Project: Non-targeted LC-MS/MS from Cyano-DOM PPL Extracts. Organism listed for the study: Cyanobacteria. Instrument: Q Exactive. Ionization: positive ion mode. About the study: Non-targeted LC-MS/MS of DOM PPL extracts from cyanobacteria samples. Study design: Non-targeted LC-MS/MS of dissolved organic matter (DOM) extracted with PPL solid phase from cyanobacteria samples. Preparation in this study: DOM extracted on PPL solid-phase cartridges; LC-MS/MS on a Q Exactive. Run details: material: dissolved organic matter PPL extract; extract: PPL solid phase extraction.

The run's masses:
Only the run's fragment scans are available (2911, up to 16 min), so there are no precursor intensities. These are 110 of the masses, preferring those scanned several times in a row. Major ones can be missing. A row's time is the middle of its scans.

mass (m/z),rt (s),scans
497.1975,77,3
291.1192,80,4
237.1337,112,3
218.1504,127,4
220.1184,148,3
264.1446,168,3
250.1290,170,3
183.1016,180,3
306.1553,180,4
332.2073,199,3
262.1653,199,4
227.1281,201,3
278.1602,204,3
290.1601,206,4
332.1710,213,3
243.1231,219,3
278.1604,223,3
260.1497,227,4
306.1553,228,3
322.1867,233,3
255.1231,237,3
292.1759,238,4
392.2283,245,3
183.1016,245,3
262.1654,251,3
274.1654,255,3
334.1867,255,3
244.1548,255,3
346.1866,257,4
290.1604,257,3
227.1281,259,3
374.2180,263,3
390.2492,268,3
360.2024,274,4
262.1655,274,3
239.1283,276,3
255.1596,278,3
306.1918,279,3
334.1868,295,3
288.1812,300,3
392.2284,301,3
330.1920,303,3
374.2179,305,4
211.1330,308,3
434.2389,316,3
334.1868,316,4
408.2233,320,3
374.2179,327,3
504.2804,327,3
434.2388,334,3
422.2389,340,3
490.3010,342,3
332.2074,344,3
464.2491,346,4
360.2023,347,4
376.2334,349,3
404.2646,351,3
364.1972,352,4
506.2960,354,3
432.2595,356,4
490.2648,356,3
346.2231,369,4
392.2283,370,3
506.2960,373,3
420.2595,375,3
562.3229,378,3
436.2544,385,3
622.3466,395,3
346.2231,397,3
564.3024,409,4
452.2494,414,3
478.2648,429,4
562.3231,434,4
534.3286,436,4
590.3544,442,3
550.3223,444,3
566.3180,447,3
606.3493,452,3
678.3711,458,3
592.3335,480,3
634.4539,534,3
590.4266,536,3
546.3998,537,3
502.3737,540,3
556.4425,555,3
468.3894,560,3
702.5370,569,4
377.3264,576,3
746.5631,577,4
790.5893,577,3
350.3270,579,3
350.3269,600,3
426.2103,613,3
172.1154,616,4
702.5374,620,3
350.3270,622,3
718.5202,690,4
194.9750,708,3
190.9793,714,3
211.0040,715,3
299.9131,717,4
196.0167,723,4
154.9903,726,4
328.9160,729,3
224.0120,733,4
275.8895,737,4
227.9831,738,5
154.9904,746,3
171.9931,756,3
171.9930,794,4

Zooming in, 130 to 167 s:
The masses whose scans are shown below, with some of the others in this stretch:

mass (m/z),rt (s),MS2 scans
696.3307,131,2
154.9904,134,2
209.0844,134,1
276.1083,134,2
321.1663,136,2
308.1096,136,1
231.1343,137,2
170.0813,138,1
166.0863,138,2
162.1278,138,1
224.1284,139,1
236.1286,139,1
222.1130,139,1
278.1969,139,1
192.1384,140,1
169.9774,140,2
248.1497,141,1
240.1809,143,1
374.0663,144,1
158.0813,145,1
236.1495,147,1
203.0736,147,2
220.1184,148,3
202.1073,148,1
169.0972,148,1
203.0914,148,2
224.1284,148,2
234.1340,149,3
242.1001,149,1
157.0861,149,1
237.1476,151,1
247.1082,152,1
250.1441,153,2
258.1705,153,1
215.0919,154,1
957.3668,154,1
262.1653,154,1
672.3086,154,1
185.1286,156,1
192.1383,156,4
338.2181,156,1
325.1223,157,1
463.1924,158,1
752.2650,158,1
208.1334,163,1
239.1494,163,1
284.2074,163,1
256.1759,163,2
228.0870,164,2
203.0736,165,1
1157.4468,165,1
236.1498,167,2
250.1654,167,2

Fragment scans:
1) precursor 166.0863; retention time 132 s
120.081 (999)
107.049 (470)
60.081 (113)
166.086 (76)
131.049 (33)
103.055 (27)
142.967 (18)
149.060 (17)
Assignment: C9H11NO2, seen as [M+H]+. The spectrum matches Phenylalanine, NC(Cc1ccccc1)C(=O)O (MSI level 2).
Peaks:
m/z 166.086 C9H12NO2+ (precursor)
m/z 149.060 C9H9O2+ loss of NH3
m/z 131.049 C9H7O+ loss of H2O + NH3
m/z 120.081 C8H10N+ loss of CH2O2
m/z 107.049 C7H7O+ loss of C2H5NO
m/z 103.055 C8H7+ loss of CH5NO2

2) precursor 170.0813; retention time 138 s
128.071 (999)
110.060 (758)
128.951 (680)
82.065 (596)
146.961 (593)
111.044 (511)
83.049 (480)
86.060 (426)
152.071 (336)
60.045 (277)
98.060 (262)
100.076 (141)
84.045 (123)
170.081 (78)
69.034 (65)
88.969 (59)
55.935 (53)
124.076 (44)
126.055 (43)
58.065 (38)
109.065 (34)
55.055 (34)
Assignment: The ion is C8H12NO3+.
Peaks:
m/z 170.081 C8H12NO3+ (precursor)
m/z 152.071 C8H10NO2+ loss of H2O
m/z 128.071 C6H10NO2+ loss of C2H2O
m/z 126.055 C6H8NO2+ loss of C2H4O
m/z 124.076 C7H10NO+ loss of CH2O2
m/z 111.044 C6H7O2+ loss of C2H5NO
m/z 110.060 C6H8NO+ loss of C2H4O2
m/z 100.076 C5H10NO+ loss of C3H2O2
m/z 98.060 C5H8NO+ loss of C3H4O2
m/z 86.060 C4H8NO+ loss of C4H4O2
m/z 84.045 C4H6NO+ loss of C4H6O2
m/z 83.049 C5H7O+ loss of C3H5NO2
m/z 82.065 C5H8N+ loss of C3H4O3
m/z 69.034 C4H5O+ loss of C4H7NO2
m/z 60.045 C2H6NO+ loss of C6H6O2

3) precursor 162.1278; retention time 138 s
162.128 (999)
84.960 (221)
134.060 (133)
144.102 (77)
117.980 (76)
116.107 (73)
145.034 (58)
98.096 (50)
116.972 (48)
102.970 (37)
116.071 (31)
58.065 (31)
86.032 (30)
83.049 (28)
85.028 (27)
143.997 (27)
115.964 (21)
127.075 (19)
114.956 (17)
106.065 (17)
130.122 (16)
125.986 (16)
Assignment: Fragments with one fitting formula: 106.065 C7H8N+, 58.065 C3H8N+.

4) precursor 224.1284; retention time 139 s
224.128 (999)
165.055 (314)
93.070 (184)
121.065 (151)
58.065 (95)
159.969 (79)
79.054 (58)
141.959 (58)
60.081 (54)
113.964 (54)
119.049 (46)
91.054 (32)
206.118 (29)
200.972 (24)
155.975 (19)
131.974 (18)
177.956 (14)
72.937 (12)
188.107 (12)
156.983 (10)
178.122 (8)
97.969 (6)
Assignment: The ion is C12H18NO3+.
Peaks:
m/z 224.128 C12H18NO3+ (precursor)
m/z 206.118 C12H16NO2+ loss of H2O
m/z 165.055 C9H9O3+ loss of C3H9N
m/z 121.065 C8H9O+ loss of C4H9NO2
m/z 119.049 C8H7O+ loss of C4H11NO2
m/z 93.070 C7H9+ loss of C5H9NO3
m/z 91.054 C7H7+ loss of C5H11NO3
m/z 79.054 C6H7+ loss of C6H11NO3
m/z 60.081 C3H10N+ loss of C9H8O3
m/z 58.065 C3H8N+ loss of C9H10O3

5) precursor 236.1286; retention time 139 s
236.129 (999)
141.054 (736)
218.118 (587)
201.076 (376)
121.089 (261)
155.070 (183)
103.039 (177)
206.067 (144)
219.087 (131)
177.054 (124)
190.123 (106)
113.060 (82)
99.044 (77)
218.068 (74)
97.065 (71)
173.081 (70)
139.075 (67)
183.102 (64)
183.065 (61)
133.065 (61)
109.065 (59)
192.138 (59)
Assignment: Ion C13H18NO3+, likely [M+H]+ of C13H17NO3; structure open.
Peaks:
m/z 236.129 C13H18NO3+ (precursor)
m/z 218.118 C13H16NO2+ loss of H2O
m/z 192.138 C12H18NO+ loss of CO2
m/z 190.123 C12H16NO+ loss of CH2O2
m/z 183.102 C10H15O3+ loss of C3H3N
m/z 177.054 C10H9O3+ loss of C3H9N
m/z 155.070 C8H11O3+ loss of C5H7N
m/z 141.054 C7H9O3+ loss of C6H9N
m/z 139.075 C8H11O2+ loss of C5H7NO
m/z 133.065 C9H9O+ loss of C4H9NO2
m/z 121.089 C8H11N+•
m/z 113.060 C6H9O2+ loss of C7H9NO
m/z 109.065 C7H9O+ loss of C6H9NO2
m/z 103.039 C4H7O3+ loss of C9H11N
m/z 99.044 C5H7O2+ loss of C8H11NO
m/z 97.065 C6H9O+ loss of C7H9NO2

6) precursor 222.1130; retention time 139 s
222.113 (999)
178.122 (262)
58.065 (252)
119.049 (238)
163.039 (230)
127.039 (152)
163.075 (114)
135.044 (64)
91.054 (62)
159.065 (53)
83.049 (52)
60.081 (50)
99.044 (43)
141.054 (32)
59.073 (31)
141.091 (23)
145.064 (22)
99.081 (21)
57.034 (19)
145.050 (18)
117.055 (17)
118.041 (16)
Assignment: The ion is C12H16NO3+.
Peaks:
m/z 222.113 C12H16NO3+ (precursor)
m/z 178.122 C11H16NO+ loss of CO2
m/z 163.075 C10H11O2+ loss of C2H5NO
m/z 163.039 C9H7O3+ loss of C3H9N
m/z 145.064 C10H9O+ loss of C2H7NO2
m/z 141.091 C8H13O2+ loss of C4H3NO
m/z 141.054 C7H9O3+ loss of C5H7N
m/z 135.044 C8H7O2+ loss of C4H9NO
m/z 127.039 C6H7O3+ loss of C6H9N
m/z 119.049 C8H7O+ loss of C4H9NO2
m/z 117.055 C5H9O3+ loss of C7H7N
m/z 99.081 C6H11O+ loss of C6H5NO2
m/z 99.044 C5H7O2+ loss of C7H9NO
m/z 91.054 C7H7+ loss of C5H9NO3
m/z 83.049 C5H7O+ loss of C7H9NO2
m/z 60.081 C3H10N+ loss of C9H6O3
m/z 58.065 C3H8N+ loss of C9H8O3
m/z 57.034 C3H5O+ loss of C9H11NO2

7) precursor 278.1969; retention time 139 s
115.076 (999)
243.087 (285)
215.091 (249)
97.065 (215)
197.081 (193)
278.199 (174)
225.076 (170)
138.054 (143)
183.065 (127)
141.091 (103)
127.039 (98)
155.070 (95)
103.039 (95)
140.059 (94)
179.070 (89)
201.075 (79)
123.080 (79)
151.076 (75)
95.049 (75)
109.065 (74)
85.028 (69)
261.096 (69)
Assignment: Ion formula probably C13H28NO5+. A better scan would help confirm this.
Peaks:
m/z 278.199 C13H28NO5+ (precursor)
m/z 151.076 C9H11O2+
m/z 141.091 C8H13O2+
m/z 138.054 C7H8NO2+
m/z 127.039 C6H7O3+
m/z 115.076 C6H11O2+ loss of C7H17NO3
m/z 109.065 C7H9O+
m/z 103.039 C4H7O3+ loss of C9H21NO2
m/z 97.065 C6H9O+
m/z 95.049 C6H7O+
m/z 85.028 C4H5O2+

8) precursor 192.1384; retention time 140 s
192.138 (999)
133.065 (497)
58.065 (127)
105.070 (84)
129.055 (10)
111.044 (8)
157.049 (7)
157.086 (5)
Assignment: The ion is C12H18NO+.
Peaks:
m/z 192.138 C12H18NO+ (precursor)
m/z 133.065 C9H9O+ loss of C3H9N
m/z 105.070 C8H9+ loss of C4H9NO
m/z 58.065 C3H8N+ loss of C9H10O

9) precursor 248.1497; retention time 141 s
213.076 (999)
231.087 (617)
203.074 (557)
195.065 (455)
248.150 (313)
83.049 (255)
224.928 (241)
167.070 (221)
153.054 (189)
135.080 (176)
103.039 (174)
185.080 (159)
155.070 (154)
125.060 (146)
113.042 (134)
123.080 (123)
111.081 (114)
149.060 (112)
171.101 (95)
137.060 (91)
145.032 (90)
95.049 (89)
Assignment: The ion is C11H22NO5+. A better scan would help confirm this. Some main peaks are unassigned, so the spectrum may be mixed.

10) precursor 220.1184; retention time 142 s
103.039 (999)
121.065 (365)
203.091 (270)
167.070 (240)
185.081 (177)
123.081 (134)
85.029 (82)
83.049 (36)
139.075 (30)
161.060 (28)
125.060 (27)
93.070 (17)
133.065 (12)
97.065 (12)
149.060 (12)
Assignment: The ion is C9H18NO5+.
Peaks:
m/z 203.091 C9H15O5+ loss of NH3
m/z 185.081 C9H13O4+ loss of H2O + NH3
m/z 167.070 C9H11O3+ loss of 2 H2O + NH3
m/z 121.065 C8H9O+
m/z 103.039 C4H7O3+ loss of C5H11NO2
m/z 85.029 C4H5O2+ loss of C5H13NO3

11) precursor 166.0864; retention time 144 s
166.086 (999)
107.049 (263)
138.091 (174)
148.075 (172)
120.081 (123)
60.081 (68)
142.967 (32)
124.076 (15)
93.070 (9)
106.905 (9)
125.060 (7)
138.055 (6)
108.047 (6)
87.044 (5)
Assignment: The ion is C9H12NO2+.
Peaks:
m/z 166.086 C9H12NO2+ (precursor)
m/z 148.075 C9H10NO+ loss of H2O
m/z 138.091 C8H12NO+ loss of CO
m/z 124.076 C7H10NO+ loss of C2H2O
m/z 120.081 C8H10N+ loss of CH2O2
m/z 107.049 C7H7O+ loss of C2H5NO

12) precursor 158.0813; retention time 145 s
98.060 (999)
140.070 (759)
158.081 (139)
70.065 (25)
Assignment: Ion C7H12NO3+, likely [M+H]+ of C7H11NO3; structure open.
Structure candidates for C7H11NO3 [M+H]+, most likely first:
0.17 2-oxo-1-pyrrolidinepropionate, O=C(O)CCN1CCCC1=O
0.06 3-[methyl(prop-2-enyl)amino]-3-oxopropanoic acid, C=CCN(C)C(=O)CC(=O)O
0.04 N-(1,5-dioxopentan-2-yl)acetamide, CC(=O)NC(C=O)CCC=O
0.73 not listed
Peaks:
m/z 158.081 C7H12NO3+ (precursor)
m/z 140.070 C7H10NO2+ loss of H2O
m/z 98.060 C5H8NO+ loss of C2H4O2

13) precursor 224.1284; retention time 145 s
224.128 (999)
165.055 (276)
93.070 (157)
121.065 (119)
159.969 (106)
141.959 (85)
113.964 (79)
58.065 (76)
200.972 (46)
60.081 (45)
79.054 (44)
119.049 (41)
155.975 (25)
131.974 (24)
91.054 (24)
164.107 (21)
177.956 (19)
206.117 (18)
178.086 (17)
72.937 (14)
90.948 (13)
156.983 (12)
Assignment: The ion is C12H18NO3+.
Peaks:
m/z 224.128 C12H18NO3+ (precursor)
m/z 206.117 C12H16NO2+ loss of H2O
m/z 178.086 C10H12NO2+ loss of C2H6O
m/z 165.055 C9H9O3+ loss of C3H9N
m/z 164.107 C10H14NO+ loss of C2H4O2
m/z 121.065 C8H9O+ loss of C4H9NO2
m/z 119.049 C8H7O+ loss of C4H11NO2
m/z 93.070 C7H9+ loss of C5H9NO3
m/z 91.054 C7H7+ loss of C5H11NO3
m/z 79.054 C6H7+ loss of C6H11NO3
m/z 60.081 C3H10N+ loss of C9H8O3
m/z 58.065 C3H8N+ loss of C9H10O3

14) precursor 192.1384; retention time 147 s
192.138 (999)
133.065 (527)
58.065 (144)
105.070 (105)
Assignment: The ion is C12H18NO+.
Peaks:
m/z 192.138 C12H18NO+ (precursor)
m/z 133.065 C9H9O+ loss of C3H9N
m/z 105.070 C8H9+ loss of C4H9NO
m/z 58.065 C3H8N+ loss of C9H10O

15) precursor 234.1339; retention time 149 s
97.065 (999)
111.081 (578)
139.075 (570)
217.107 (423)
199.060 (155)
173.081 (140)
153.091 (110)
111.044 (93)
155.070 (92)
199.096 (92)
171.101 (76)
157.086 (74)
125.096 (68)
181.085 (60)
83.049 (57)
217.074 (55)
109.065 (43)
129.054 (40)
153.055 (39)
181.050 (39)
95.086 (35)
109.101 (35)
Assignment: Ion C10H20NO5+, likely [M+NH4]+ of C10H16O5; structure open.
Peaks:
m/z 217.107 C10H17O5+ loss of NH3
m/z 199.096 C10H15O4+ loss of H2O + NH3
m/z 181.085 C10H13O3+ loss of 2 H2O + NH3
m/z 173.081 C8H13O4+ loss of C2H7NO
m/z 171.101 C9H15O3+ loss of CH5NO2
m/z 157.086 C8H13O3+ loss of C2H7NO2
m/z 155.070 C8H11O3+
m/z 153.091 C9H13O2+
m/z 139.075 C8H11O2+
m/z 125.096 C8H13O+ loss of C2H7NO4
m/z 111.081 C7H11O+ loss of C3H9NO4
m/z 111.044 C6H7O2+
m/z 109.065 C7H9O+
m/z 97.065 C6H9O+ loss of C4H11NO4
m/z 83.049 C5H7O+ loss of C5H13NO4

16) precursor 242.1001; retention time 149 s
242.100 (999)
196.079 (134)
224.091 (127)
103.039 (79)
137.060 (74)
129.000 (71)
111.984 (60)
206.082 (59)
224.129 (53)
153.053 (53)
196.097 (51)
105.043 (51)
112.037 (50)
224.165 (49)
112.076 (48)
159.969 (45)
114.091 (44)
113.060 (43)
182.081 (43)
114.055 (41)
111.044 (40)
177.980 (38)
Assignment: The ion is C9H17NNaO5+. A better scan would help confirm this.
Peaks:
m/z 242.100 C9H17NNaO5+ (precursor)
m/z 224.091 C9H15NNaO4+ loss of H2O
m/z 182.081 C9H12NO3+
m/z 153.053 C6H10NaO3+ loss of C3H7NO2
m/z 137.060 C8H9O2+
m/z 114.091 C6H12NO+ loss of C3H5NaO4
m/z 114.055 C5H8NO2+ loss of C4H9NaO3
m/z 113.060 C6H9O2+ loss of C3H8NNaO3
m/z 112.076 C6H10NO+ loss of C3H7NaO4
m/z 112.037 C3H7NNaO2+ loss of C6H10O3
m/z 111.044 C6H7O2+
m/z 103.039 C4H7O3+ loss of C5H10NNaO2

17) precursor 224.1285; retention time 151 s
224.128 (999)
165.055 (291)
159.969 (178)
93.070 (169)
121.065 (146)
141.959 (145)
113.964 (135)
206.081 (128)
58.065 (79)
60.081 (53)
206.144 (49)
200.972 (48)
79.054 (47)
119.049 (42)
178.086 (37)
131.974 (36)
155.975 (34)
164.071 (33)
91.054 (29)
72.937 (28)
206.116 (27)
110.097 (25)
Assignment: The ion is C12H18NO3+.
Peaks:
m/z 224.128 C12H18NO3+ (precursor)
m/z 178.086 C10H12NO2+ loss of C2H6O
m/z 165.055 C9H9O3+ loss of C3H9N
m/z 164.071 C9H10NO2+ loss of C3H8O
m/z 121.065 C8H9O+ loss of C4H9NO2
m/z 119.049 C8H7O+ loss of C4H11NO2
m/z 110.097 C7H12N+ loss of C5H6O3
m/z 93.070 C7H9+ loss of C5H9NO3
m/z 91.054 C7H7+ loss of C5H11NO3
m/z 79.054 C6H7+ loss of C6H11NO3
m/z 60.081 C3H10N+ loss of C9H8O3
m/z 58.065 C3H8N+ loss of C9H10O3

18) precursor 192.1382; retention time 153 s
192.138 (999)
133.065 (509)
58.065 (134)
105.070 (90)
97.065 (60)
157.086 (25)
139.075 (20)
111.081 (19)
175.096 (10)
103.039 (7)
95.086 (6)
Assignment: The ion is C12H18NO+.
Structure candidates for C12H18NO [M]+, most likely first:
0.40 (4-acetylphenyl)methyl-trimethylazanium, CC(=O)c1ccc(C[N+](C)(C)C)cc1
0.04 trimethyl-(2-oxo-1-phenylpropyl)azanium, CC(=O)C(c1ccccc1)[N+](C)(C)C
0.56 not listed
Peaks:
m/z 192.138 C12H18NO+ (precursor)
m/z 133.065 C9H9O+ loss of C3H9N
m/z 105.070 C8H9+ loss of C4H9NO
m/z 97.065 C6H9O+ loss of C6H9N
m/z 58.065 C3H8N+ loss of C9H10O

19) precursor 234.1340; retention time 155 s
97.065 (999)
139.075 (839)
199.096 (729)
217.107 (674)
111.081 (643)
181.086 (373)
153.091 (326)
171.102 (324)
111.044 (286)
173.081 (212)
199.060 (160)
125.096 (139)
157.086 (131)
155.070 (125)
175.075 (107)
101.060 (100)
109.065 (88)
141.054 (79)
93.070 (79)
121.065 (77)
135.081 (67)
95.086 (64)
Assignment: The ion is C10H20NO5+.
Peaks:
m/z 217.107 C10H17O5+ loss of NH3
m/z 199.096 C10H15O4+ loss of H2O + NH3
m/z 181.086 C10H13O3+ loss of 2 H2O + NH3
m/z 173.081 C8H13O4+ loss of C2H7NO
m/z 171.102 C9H15O3+ loss of CH5NO2
m/z 157.086 C8H13O3+ loss of C2H7NO2
m/z 155.070 C8H11O3+
m/z 153.091 C9H13O2+
m/z 141.054 C7H9O3+
m/z 139.075 C8H11O2+
m/z 135.081 C9H11O+
m/z 125.096 C8H13O+ loss of C2H7NO4
m/z 121.065 C8H9O+
m/z 111.081 C7H11O+ loss of C3H9NO4
m/z 111.044 C6H7O2+
m/z 109.065 C7H9O+
m/z 101.060 C5H9O2+ loss of C5H11NO3
m/z 97.065 C6H9O+ loss of C4H11NO4
m/z 95.086 C7H11+ loss of C3H9NO5
m/z 93.070 C7H9+

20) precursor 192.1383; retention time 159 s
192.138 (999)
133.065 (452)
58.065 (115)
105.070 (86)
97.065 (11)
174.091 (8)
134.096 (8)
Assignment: The ion is C12H18NO+.
Peaks:
m/z 192.138 C12H18NO+ (precursor)
m/z 133.065 C9H9O+ loss of C3H9N
m/z 105.070 C8H9+ loss of C4H9NO
m/z 58.065 C3H8N+ loss of C9H10O

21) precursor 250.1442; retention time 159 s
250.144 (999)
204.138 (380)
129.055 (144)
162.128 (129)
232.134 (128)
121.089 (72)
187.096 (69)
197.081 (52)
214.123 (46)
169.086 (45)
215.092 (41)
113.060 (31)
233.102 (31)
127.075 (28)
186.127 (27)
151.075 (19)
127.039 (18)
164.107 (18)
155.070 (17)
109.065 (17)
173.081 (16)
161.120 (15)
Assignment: The ion is C14H20NO3+.
Peaks:
m/z 250.144 C14H20NO3+ (precursor)
m/z 232.134 C14H18NO2+ loss of H2O
m/z 214.123 C14H16NO+ loss of 2 H2O
m/z 204.138 C13H18NO+ loss of CH2O2
m/z 186.127 C13H16N+ loss of CH2O2 + H2O
m/z 169.086 C9H13O3+ loss of C5H7N
m/z 164.107 C10H14NO+ loss of C4H6O2
m/z 162.128 C11H16N+ loss of C3H4O3
m/z 155.070 C8H11O3+ loss of C6H9N
m/z 151.075 C9H11O2+ loss of C5H9NO
m/z 129.055 C6H9O3+ loss of C8H11N
m/z 127.075 C7H11O2+ loss of C7H9NO
m/z 127.039 C6H7O3+ loss of C8H13N
m/z 121.089 C8H11N+•
m/z 113.060 C6H9O2+ loss of C8H11NO
m/z 109.065 C7H9O+ loss of C7H11NO2

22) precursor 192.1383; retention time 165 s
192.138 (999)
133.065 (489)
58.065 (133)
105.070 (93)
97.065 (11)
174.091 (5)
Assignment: The ion is C12H18NO+.
Peaks:
m/z 192.138 C12H18NO+ (precursor)
m/z 133.065 C9H9O+ loss of C3H9N
m/z 105.070 C8H9+ loss of C4H9NO
m/z 58.065 C3H8N+ loss of C9H10O

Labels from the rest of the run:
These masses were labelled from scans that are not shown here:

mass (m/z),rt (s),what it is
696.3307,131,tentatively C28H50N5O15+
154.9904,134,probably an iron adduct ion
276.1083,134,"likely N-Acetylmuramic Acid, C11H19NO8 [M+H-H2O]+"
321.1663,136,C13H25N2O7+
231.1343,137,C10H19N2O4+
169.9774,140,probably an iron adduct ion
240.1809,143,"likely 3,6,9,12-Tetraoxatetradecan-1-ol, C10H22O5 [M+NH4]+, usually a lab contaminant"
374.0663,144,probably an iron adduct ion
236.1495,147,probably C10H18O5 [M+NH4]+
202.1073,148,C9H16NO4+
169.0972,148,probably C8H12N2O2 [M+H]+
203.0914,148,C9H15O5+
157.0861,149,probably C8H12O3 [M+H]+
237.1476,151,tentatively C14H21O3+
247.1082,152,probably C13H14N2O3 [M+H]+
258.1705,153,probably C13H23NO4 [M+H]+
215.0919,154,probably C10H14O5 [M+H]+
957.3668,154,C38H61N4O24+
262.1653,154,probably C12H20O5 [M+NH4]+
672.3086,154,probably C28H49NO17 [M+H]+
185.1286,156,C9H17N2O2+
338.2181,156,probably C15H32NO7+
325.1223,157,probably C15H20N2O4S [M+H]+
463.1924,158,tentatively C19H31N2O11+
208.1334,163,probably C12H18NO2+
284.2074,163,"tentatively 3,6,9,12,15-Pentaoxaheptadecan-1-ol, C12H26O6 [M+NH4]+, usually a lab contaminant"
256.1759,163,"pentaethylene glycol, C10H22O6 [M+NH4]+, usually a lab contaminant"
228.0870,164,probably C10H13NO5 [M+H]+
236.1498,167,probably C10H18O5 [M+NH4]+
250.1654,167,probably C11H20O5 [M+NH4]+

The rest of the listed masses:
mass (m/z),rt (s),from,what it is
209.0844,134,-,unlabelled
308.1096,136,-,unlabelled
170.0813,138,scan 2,C8H12NO3+
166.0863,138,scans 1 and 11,"putatively Phenylalanine, C9H11NO2 [M+H]+"
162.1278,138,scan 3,unlabelled
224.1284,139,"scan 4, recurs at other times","C12H18NO3+ (perhaps background, or a peak's tail)"
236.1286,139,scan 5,probably C13H17NO3 [M+H]+
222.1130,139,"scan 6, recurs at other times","C12H16NO3+ (perhaps background, or a peak's tail)"
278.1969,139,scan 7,tentatively C13H28NO5+
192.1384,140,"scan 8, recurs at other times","C12H18NO+ (perhaps background, or a peak's tail)"
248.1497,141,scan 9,probably C11H22NO5+ (the spectrum may be mixed)
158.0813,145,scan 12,probably C7H11NO3 [M+H]+
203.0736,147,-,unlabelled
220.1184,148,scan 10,C9H18NO5+
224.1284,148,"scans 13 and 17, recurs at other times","C12H18NO3+ (perhaps background, or a peak's tail)"
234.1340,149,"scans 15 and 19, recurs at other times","probably C10H16O5 [M+NH4]+ (perhaps background, or a peak's tail)"
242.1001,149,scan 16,probably C9H17NNaO5+
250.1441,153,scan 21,C14H20NO3+
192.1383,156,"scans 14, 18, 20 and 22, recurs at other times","C12H18NO+ (perhaps background, or a peak's tail)"
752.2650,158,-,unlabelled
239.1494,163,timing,"probably [M+H]+ of the molecule that gives 256.1759 (pentaethylene glycol), usually a lab contaminant"
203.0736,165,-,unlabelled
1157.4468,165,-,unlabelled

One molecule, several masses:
- At 163 s, 2 masses probably come from one molecule, pentaethylene glycol (C10H22O6), usually a lab contaminant: 256.1759 [M+NH4]+ and 239.1494 [M+H]+.